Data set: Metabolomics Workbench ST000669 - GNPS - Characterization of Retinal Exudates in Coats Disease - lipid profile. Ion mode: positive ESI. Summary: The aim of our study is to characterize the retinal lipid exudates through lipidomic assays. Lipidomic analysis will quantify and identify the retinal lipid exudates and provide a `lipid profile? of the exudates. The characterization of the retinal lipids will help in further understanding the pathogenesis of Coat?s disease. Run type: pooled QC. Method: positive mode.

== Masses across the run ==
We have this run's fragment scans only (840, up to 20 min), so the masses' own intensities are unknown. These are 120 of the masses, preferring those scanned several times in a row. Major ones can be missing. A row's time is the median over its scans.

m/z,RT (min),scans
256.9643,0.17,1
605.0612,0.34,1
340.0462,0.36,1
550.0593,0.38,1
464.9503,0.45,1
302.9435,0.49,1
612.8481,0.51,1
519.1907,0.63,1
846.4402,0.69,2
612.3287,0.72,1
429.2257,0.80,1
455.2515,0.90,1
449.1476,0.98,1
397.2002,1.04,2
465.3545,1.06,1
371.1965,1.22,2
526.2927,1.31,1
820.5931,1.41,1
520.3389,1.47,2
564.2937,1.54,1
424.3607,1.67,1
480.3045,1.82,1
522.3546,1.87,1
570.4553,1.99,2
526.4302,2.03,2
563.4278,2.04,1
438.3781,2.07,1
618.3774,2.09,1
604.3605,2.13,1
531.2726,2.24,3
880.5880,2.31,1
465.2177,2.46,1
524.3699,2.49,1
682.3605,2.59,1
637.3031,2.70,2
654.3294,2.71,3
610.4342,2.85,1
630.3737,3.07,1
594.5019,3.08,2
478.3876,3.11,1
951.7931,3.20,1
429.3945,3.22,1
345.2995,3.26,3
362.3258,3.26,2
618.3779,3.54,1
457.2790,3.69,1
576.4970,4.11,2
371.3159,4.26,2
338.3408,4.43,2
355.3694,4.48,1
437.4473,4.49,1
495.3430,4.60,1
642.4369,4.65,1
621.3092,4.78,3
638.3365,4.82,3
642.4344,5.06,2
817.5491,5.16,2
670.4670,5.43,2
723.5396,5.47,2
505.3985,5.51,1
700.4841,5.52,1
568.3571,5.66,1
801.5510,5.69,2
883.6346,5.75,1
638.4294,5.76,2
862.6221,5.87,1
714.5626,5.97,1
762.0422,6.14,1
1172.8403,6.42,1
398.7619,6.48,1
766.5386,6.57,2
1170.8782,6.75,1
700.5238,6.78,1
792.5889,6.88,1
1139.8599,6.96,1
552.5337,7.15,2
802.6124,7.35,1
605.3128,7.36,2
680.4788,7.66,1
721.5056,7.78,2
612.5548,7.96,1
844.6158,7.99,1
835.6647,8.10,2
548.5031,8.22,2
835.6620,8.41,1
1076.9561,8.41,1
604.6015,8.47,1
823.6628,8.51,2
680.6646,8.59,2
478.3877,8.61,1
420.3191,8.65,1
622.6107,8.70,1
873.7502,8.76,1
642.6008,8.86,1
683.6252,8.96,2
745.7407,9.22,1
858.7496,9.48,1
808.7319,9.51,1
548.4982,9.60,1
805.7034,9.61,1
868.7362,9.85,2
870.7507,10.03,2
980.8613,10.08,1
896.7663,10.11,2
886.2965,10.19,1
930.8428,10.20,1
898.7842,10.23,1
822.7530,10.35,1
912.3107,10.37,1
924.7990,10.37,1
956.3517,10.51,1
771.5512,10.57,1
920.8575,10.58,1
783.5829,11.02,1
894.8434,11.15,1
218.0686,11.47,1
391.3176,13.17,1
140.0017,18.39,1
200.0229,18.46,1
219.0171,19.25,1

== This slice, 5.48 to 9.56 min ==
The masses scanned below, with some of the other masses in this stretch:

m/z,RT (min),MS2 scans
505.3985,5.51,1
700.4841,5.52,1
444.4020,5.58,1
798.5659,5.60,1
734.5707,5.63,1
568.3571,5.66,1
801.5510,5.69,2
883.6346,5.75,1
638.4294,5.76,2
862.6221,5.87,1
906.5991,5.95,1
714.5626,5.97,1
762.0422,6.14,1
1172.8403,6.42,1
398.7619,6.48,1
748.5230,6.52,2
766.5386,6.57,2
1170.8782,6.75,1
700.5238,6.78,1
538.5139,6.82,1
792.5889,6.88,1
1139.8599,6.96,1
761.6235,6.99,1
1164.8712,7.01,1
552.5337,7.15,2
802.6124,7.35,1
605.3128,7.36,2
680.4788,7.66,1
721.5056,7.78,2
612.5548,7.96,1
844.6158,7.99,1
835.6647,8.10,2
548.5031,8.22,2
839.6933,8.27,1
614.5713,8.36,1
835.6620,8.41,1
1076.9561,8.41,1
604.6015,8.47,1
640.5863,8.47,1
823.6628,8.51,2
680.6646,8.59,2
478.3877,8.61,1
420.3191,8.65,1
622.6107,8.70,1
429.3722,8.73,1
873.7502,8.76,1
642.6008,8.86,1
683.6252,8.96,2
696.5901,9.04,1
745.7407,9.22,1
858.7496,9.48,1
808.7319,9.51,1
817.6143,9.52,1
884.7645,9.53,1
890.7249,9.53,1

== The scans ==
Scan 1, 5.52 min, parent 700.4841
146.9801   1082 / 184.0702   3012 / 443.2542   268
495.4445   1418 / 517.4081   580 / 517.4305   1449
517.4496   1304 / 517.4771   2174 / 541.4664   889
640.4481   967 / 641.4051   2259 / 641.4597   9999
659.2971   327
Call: Ion formula C36H72NNaO8P+; adduct and structure open.

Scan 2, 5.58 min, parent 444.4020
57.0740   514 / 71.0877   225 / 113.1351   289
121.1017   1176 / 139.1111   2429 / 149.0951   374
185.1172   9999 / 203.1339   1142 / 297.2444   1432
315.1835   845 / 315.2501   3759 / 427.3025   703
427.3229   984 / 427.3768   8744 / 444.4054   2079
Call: Tentative composition C26H54NO4+. This ion alone may not settle the call.
Peaks: 121.1017: C9H13+; 139.1111: C9H15O+; 185.1172: C10H17O3+; 427.3768: C26H51O4+ (loss of NH3); 444.4054: C26H54NO4+ (precursor)

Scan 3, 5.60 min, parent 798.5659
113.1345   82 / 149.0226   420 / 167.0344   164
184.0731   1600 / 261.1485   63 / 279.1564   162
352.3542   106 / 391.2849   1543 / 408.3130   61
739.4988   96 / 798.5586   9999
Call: Likely the lipid PC 36:4;O (C44H80NO9P, [M+H]+).
Peaks: 149.0226: C8H5O3+; 167.0344: C8H7O4+; 184.0731: C5H15NO4P+; 391.2849: C24H39O4+; 798.5586: C44H81NO9P+ (precursor)

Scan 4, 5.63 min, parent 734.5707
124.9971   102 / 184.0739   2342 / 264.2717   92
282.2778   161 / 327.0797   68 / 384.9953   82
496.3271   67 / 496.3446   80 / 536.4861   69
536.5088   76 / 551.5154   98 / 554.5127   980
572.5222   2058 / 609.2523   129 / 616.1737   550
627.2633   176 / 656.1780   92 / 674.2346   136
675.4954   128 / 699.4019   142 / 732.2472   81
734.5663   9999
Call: Mass differences fit C6H10O5 to 572.5222, C6H12O6 to 554.5127. Candidate ion formulas, none certain: C47H76NO5+ 0.23. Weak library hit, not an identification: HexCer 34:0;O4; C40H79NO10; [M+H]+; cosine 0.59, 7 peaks.

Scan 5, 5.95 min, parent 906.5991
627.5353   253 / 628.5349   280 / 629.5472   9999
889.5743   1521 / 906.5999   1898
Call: phosphatidylinositol; PI 38:3; C47H85O13P; [M+NH4]+.
Peaks: 629.5472: C41H73O4+; 889.5743: C47H86O13P+ (loss of NH3); 906.5999: C47H89NO13P+ (precursor)

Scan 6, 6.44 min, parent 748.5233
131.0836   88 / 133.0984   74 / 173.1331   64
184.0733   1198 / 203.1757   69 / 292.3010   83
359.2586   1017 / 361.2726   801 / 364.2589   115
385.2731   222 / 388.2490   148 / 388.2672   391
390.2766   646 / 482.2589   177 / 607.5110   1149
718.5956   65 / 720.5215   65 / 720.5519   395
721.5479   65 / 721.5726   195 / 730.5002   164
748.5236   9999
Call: Ion formula C43H75NO7P+; adduct and structure open. Likely class: Glycerophospholipids.
Peaks: 173.1331: C13H17+; 184.0733: C5H15NO4P+; 292.3010: C20H38N+; 359.2586: C23H35O3+; 361.2726: C23H37O3+; 364.2589: C18H39NO4P+; 388.2490: C23H34NO4+; 607.5110: C41H67O3+; 748.5236: C43H75NO7P+ (precursor)

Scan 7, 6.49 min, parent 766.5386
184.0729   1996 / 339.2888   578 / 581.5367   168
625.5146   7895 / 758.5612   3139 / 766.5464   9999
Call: Level 4: C43H77NO8P+.
Peaks: 184.0729: C5H15NO4P+; 339.2888: C21H39O3+; 766.5464: C43H77NO8P+ (precursor)

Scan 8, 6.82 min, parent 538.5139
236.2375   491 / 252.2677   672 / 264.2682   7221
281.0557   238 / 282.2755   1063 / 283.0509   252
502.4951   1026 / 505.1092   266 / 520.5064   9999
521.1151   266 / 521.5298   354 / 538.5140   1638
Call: Tentative composition C34H68NO3+. This scan alone may not settle the call.
Peaks: 236.2375: C16H30N+; 252.2677: C17H34N+; 264.2682: C18H34N+; 502.4951: C34H64NO+ (loss of 2 H2O); 520.5064: C34H66NO2+ (loss of H2O); 538.5140: C34H68NO3+ (precursor)

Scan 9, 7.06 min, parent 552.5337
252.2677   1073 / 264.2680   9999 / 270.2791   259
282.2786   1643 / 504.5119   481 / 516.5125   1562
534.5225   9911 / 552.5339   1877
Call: Fragments are those of a ceramide. Mass fits Cer 18:1;O2/17:0, C35H69NO3, as [M+H]+. Double-bond positions are not determined.
Peaks: 252.2677: C17H34N+; 264.2680: C18H34N+; 282.2786: C18H36NO+; 504.5119: C34H66NO+ (loss of CH4O2); 516.5125: C35H66NO+ (loss of 2 H2O); 534.5225: C35H68NO2+ (loss of H2O); 552.5339: C35H70NO3+ (precursor)

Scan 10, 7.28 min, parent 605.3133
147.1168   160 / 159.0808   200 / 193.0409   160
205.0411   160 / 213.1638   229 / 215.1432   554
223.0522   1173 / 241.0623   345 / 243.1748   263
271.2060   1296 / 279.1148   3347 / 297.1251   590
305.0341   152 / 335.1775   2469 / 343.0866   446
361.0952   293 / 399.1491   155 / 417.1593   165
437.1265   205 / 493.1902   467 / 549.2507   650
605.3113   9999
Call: Level 3: C33H50O6P2 | [M+H]+ | Bis (2,4-di-tert-butylphenyl) pentaerythritol diphosphite or isomer | CC(C)(C)c1ccc(OP2OCC3(CO2)COP(Oc2ccc(C(C)(C)C)cc2C(C)(C)C)OC3)c(C(C)(C)C)c1.
Peaks: 159.0808: C11H11O+; 213.1638: C16H21+; 215.1432: C15H19O+; 223.0522: C11H12O3P+; 243.1748: C17H23O+; 271.2060: C19H27O+; 335.1775: C19H28O3P+; 605.3113: C33H51O6P2+ (precursor)

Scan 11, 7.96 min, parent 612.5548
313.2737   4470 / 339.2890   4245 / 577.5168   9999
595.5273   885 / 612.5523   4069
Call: Ion C37H74NO5+, likely [M+NH4]+ of C37H70O5; structure open. Likely class: Glycerolipids.
Peaks: 313.2737: C19H37O3+; 339.2890: C21H39O3+; 577.5168: C37H69O4+ (loss of H2O + NH3); 595.5273: C37H71O5+ (loss of NH3); 612.5523: C37H74NO5+ (precursor)

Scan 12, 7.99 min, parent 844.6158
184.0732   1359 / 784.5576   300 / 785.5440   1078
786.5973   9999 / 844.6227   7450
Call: Ion C48H88NNaO7P+, likely [M+Na]+ of C48H88NO7P; structure open. Likely class: Glycerophospholipids.
Peaks: 785.5440: C45H79NaO7P+ (loss of C3H9N); 786.5973: C48H83O6P+•; 844.6227: C48H88NNaO7P+ (precursor)

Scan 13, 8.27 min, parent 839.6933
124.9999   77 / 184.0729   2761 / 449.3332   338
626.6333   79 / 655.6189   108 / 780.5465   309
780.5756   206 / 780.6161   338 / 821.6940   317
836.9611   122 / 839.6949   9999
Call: sphingomyelin; SM 44:3;O2; C49H95N2O6P; [M+H]+.
Peaks: 184.0729: C5H15NO4P+; 821.6940: C49H94N2O5P+ (loss of H2O); 839.6949: C49H96N2O6P+ (precursor)

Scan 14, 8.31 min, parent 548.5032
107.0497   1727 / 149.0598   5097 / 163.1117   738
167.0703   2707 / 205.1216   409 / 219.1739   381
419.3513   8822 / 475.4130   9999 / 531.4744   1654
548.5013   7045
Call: Ion formula C35H66NO3+; adduct and structure open. Likely class: Fatty Acyls.
Peaks: 107.0497: C7H7O+; 149.0598: C9H9O2+; 163.1117: C11H15O+; 167.0703: C9H11O3+; 205.1216: C13H17O2+; 419.3513: C27H47O3+; 475.4130: C31H55O3+ (loss of C4H11N); 531.4744: C35H63O3+ (loss of NH3); 548.5013: C35H66NO3+ (precursor)

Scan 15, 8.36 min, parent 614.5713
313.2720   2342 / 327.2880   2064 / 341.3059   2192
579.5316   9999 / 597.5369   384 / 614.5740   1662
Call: Level 3: DG 34:0 | C37H72O5 | [M+NH4]+.
Peaks: 313.2720: C19H37O3+; 327.2880: C20H39O3+; 341.3059: C21H41O3+; 579.5316: C37H71O4+ (loss of H2O + NH3); 614.5740: C37H76NO5+ (precursor)

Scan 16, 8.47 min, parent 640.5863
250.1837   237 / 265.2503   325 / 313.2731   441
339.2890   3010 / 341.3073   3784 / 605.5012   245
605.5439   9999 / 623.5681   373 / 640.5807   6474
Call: The ion is best explained as C39H78NO5+.
Peaks: 313.2731: C19H37O3+; 339.2890: C21H39O3+; 640.5807: C39H78NO5+ (precursor)

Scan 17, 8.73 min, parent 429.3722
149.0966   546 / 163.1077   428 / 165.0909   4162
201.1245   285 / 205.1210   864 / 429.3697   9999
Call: Ion formula C29H49O2+; adduct and structure open. Likely class: Prenol lipids.
Peaks: 149.0966: C10H13O+; 165.0909: C10H13O2+; 205.1210: C13H17O2+; 429.3697: C29H49O2+ (precursor)
Chance of each structure for C29H48O2 [M+H]+: Cc1c(C)c2c(c(C)c1O)CCC(C)(C=CCC(C)CCCC(C)CCCC(C)C)O2 (26%); something else (74%)

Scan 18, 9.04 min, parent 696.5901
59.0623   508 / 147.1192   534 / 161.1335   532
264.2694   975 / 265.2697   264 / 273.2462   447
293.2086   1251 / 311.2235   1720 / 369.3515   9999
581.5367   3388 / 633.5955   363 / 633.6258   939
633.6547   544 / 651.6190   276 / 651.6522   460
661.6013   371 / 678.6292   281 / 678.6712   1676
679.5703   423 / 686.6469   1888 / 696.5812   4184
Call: Ion formula C45H78NO4+; adduct and structure open. Likely class: Steroids and steroid derivatives.
Peaks: 161.1335: C12H17+; 264.2694: C18H34N+; 311.2235: C18H31O4+; 369.3515: C27H45+; 679.5703: C45H75O4+ (loss of NH3)

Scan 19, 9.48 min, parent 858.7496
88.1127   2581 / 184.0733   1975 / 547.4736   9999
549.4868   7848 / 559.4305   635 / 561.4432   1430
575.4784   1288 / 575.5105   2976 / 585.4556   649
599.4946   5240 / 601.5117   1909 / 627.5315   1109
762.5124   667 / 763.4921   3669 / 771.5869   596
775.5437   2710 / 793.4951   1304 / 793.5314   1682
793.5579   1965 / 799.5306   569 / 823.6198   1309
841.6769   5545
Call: Ion formula C54H100NO6+; adduct and structure open. Likely class: Glycerolipids. This scan alone may not settle the call.
Peaks: 547.4736: C35H63O4+; 549.4868: C35H65O4+; 599.4946: C38H65NO4+•; 627.5315: C41H71O4+

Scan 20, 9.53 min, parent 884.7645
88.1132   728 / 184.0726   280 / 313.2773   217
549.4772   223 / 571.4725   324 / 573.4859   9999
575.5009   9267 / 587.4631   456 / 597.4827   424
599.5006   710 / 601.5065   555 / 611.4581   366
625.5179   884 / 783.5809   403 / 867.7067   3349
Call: [M+NH4]+ of TG 53:5, C56H98O6 (rule-based lipid annotation). Sum composition; the individual chains are not resolved.
Peaks: 88.1132: C5H14N+; 573.4859: C37H65O4+; 575.5009: C37H67O4+; 587.4631: C37H63O5+; 599.5006: C39H67O4+; 625.5179: C41H69O4+

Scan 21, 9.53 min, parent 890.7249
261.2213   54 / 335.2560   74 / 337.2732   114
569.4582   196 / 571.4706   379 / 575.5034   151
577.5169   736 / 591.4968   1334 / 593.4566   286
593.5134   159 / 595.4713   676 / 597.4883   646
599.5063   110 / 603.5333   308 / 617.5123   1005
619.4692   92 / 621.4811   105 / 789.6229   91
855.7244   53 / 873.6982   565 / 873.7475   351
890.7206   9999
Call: [M+NH4]+ of TG 54:9, C57H92O6 (rule-based lipid annotation).
Peaks: 261.2213: C18H29O+; 335.2560: C21H35O3+; 337.2732: C21H37O3+; 569.4582: C37H61O4+; 571.4706: C37H63O4+; 575.5034: C37H67O4+; 577.5169: C37H69O4+; 591.4968: C37H67O5+; 593.4566: C39H61O4+; 593.5134: C37H69O5+; 595.4713: C39H63O4+; 597.4883: C39H65O4+; 603.5333: C39H71O4+; 617.5123: C39H69O5+; 619.4692: C41H63O4+; 873.6982: C57H93O6+ (loss of NH3); 890.7206: C57H96NO6+ (precursor)

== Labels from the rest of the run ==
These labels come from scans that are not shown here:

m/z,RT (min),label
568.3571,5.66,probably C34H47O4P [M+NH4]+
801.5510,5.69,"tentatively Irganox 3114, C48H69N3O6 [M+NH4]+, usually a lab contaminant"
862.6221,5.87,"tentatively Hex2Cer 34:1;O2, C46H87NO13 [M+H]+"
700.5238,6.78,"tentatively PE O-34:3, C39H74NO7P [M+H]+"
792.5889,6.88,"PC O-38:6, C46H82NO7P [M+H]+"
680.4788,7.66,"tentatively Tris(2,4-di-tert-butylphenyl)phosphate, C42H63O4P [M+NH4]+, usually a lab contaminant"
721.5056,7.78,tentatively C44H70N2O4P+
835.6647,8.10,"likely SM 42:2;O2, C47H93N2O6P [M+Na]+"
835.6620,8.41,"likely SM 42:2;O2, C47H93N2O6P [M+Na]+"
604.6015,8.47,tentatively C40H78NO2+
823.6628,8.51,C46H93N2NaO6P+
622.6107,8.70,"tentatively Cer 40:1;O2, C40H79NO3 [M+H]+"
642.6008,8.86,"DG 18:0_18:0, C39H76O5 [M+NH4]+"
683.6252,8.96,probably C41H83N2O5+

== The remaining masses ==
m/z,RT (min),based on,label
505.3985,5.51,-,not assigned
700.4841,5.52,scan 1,probably C36H72NNaO8P+
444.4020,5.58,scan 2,tentatively C26H54NO4+
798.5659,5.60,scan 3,"likely PC 36:4;O, C44H80NO9P [M+H]+"
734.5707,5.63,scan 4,not assigned
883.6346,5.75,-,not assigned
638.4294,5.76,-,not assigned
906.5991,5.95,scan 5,"PI 38:3, C47H85O13P [M+NH4]+"
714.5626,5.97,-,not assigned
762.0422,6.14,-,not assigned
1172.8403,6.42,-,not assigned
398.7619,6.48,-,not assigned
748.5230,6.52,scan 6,C43H75NO7P+
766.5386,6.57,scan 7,C43H77NO8P+
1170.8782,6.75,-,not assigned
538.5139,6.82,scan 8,tentatively C34H68NO3+
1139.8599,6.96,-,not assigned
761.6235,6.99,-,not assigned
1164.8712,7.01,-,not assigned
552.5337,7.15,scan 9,"Cer 18:1;O2/17:0, C35H69NO3 [M+H]+"
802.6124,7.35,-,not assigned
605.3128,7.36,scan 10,"tentatively Bis (2,4-di-tert-butylphenyl) pentaerythritol diphosphite or an isomer, C33H50O6P2 [M+H]+, usually a lab contaminant"
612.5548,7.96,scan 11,probably C37H70O5 [M+NH4]+
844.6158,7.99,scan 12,probably C48H88NO7P [M+Na]+
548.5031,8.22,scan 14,C35H66NO3+
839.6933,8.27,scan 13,"SM 44:3;O2, C49H95N2O6P [M+H]+"
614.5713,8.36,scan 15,"DG 34:0, C37H72O5 [M+NH4]+"
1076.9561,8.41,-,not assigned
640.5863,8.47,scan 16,C39H78NO5+
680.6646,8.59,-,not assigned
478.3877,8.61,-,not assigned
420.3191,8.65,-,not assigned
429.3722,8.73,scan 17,C29H49O2+
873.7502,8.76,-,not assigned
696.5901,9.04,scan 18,C45H78NO4+
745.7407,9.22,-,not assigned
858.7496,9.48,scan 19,probably C54H100NO6+
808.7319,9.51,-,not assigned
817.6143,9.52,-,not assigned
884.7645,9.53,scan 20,"TG 53:5, C56H98O6 [M+NH4]+"
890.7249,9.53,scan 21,"TG 54:9, C57H92O6 [M+NH4]+"